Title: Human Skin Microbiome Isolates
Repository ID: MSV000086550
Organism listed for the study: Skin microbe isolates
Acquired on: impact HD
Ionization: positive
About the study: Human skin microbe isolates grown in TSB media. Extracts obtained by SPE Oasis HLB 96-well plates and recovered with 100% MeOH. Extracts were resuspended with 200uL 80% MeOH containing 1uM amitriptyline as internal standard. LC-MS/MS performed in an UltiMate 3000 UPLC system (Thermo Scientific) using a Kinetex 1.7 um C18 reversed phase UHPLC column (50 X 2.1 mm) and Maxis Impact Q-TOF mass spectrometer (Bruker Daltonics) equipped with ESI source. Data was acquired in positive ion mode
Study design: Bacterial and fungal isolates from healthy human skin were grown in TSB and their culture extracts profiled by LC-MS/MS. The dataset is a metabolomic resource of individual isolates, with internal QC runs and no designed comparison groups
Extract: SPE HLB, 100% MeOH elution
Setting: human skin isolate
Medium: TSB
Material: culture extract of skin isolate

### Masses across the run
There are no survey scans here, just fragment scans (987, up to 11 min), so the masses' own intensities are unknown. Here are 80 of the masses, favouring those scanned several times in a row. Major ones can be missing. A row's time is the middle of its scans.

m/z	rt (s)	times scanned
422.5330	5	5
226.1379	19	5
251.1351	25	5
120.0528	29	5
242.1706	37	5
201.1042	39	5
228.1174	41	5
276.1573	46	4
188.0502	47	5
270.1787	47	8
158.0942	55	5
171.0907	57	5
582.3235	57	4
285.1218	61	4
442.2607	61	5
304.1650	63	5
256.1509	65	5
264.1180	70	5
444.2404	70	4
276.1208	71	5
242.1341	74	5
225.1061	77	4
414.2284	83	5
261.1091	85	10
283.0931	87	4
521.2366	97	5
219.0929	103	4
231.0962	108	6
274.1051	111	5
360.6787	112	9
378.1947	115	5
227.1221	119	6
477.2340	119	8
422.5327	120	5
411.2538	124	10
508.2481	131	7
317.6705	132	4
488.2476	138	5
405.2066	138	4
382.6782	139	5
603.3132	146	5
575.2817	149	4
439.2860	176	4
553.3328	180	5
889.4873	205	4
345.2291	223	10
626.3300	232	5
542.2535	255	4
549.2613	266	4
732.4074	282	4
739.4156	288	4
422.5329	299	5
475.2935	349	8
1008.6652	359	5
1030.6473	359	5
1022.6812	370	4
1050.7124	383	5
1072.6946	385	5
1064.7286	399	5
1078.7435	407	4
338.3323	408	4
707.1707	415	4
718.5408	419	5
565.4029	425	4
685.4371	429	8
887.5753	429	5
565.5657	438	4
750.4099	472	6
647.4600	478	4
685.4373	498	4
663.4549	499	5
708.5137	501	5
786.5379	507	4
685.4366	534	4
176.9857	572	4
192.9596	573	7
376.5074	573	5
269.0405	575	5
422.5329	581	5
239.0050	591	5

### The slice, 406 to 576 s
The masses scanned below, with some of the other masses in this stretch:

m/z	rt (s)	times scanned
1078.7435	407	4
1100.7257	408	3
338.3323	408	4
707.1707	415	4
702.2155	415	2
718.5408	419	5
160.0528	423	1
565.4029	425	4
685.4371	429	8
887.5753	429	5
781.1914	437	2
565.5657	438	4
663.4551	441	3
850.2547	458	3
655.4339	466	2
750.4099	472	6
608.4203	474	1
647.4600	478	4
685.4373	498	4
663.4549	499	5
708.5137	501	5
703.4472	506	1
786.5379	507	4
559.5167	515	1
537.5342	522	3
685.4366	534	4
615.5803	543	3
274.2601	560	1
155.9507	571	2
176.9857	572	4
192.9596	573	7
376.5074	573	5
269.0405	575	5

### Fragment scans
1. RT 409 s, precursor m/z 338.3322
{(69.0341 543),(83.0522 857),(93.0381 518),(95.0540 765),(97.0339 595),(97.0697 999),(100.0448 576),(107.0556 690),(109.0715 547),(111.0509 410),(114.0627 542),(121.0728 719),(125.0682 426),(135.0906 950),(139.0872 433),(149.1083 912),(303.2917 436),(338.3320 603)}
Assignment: No confident match or formula.

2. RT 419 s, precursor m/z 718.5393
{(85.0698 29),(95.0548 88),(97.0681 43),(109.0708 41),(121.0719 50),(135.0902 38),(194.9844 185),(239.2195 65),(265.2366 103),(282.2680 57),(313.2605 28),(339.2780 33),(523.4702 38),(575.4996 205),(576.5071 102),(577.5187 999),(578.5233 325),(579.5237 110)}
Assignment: [M+H]+ of PE 34:1, C39H76NO8P (rule-based lipid annotation).
Peaks:
577.5187 = C37H69O4+

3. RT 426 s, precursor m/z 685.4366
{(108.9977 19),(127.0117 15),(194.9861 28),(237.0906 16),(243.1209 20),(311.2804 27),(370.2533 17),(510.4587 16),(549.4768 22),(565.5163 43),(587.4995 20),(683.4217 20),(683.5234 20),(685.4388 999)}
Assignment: Ion formula probably C37H67O7P2+. This scan alone may not settle the call.

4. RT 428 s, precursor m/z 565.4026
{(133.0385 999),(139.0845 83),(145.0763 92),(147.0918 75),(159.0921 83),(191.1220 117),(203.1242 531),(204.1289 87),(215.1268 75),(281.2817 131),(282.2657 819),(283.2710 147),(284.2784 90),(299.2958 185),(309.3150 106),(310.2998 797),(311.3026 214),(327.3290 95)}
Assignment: Small ions: 159.0921 C10H11N2+, 147.0918 C9H11N2+, 145.0763 C9H9N2+.

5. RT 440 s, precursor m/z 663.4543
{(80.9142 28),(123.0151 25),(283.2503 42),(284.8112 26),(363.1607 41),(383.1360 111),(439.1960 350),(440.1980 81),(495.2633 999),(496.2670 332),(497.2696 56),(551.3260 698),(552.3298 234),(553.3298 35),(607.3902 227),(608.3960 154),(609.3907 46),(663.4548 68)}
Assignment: Composition C42H64O4P+; not identified further. This scan alone may not settle the call.

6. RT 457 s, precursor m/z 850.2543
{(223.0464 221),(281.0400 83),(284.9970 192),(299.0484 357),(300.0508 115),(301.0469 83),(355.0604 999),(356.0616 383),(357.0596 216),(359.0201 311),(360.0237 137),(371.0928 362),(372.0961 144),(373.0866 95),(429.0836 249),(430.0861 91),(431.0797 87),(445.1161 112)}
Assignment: Ion formula probably C42H44NO18+. Another ion of the same compound would help confirm this. Confidence 0.75.
Peaks:
284.9970 = C6H7NO12+•
357.0596 = C18H13O8+
429.0836 = C24H15NO7+•
445.1161 = C25H19NO7+•

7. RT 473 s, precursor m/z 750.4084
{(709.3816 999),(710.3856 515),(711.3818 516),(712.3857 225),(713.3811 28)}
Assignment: Ranked ion formulas (unconfirmed): C39H60NO13+, score 0.24.

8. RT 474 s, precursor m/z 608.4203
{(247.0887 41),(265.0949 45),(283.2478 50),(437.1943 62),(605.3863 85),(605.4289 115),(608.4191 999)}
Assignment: Ion formula probably C31H64NO6P2+. This scan alone may not settle the call.

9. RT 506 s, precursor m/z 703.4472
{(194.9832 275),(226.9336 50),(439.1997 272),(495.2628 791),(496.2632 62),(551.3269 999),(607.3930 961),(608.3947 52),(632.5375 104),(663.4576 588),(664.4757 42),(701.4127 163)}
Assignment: Ion formula probably C42H65NaO5P+. Confidence 0.87.
Peaks:
439.1997 = C24H33NaO4P+
495.2628 = C28H41NaO4P+
607.3930 = C38H56O4P+ (loss of C4H9NaO)

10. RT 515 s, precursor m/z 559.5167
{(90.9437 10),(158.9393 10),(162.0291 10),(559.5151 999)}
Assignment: Reads as inorganic or metal-containing ion. This scan alone may not settle the call. Confidence 0.78.

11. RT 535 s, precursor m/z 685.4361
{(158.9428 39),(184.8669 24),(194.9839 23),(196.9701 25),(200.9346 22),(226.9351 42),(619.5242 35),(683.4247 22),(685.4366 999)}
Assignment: Composition C42H63NaO4P+; not identified further. Another ion of the same compound would help confirm this.

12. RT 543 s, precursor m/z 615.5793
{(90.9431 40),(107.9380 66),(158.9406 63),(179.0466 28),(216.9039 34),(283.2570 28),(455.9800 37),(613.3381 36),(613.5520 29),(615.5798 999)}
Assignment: Reads as inorganic or metal-containing ion. Confidence 0.65.

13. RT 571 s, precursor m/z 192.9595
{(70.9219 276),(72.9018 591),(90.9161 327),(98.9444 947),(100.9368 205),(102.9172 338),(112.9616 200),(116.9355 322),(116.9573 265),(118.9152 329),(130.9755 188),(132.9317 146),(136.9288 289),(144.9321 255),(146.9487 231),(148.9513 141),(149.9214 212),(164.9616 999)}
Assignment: Reads as inorganic or metal-containing ion. Confidence 0.80.

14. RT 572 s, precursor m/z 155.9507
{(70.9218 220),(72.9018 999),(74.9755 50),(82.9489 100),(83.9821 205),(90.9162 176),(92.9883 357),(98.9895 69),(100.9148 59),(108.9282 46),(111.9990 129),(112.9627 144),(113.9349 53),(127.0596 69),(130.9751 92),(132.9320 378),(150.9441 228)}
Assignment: Reads as inorganic or metal-containing ion. Confidence 0.80.

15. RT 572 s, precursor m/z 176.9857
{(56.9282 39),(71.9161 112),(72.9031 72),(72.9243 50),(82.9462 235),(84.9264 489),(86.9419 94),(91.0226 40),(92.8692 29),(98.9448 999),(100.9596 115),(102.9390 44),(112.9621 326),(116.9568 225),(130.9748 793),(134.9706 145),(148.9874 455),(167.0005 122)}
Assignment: Reads as inorganic or metal-containing ion. Confidence 0.80.

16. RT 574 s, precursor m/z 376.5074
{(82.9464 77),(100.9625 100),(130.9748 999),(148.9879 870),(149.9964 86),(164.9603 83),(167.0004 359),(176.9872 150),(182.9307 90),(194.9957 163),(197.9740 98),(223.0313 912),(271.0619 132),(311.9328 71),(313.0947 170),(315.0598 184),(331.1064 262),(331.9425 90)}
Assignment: Reads as inorganic or metal-containing ion. This scan alone may not settle the call. Confidence 0.78.

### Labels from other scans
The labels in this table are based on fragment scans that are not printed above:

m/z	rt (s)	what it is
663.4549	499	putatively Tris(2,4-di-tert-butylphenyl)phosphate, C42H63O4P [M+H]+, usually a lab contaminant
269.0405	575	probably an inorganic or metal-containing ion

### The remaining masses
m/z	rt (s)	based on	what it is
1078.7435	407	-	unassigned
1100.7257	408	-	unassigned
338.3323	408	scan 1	unassigned
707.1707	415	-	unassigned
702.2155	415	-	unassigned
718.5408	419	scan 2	PE 34:1, C39H76NO8P [M+H]+
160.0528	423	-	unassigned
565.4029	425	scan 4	unassigned
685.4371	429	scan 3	tentatively C37H67O7P2+
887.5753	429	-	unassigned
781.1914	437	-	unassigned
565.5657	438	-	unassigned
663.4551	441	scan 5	probably C42H64O4P+
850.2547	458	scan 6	tentatively C42H44NO18+
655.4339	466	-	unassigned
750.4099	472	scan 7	unassigned
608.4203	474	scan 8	tentatively C31H64NO6P2+
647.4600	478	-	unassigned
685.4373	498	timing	probably [M+Na]+ of the molecule that gives 663.4549 (putatively Tris(2,4-di-tert-butylphenyl)phosphate), usually a lab contaminant
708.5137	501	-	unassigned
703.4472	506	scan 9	tentatively C42H65NaO5P+
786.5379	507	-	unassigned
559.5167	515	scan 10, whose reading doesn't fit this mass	unassigned
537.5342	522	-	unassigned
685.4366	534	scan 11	probably C42H63NaO4P+
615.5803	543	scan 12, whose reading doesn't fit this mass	unassigned
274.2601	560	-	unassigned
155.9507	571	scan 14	probably an inorganic or metal-containing ion
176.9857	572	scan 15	probably an inorganic or metal-containing ion
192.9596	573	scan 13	probably an inorganic or metal-containing ion
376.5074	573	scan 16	probably an inorganic or metal-containing ion

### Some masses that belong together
- At 499 s, 2 masses probably come from one molecule, putatively Tris(2,4-di-tert-butylphenyl)phosphate (C42H63O4P), usually a lab contaminant: 663.4549 [M+H]+ and 685.4373 [M+Na]+.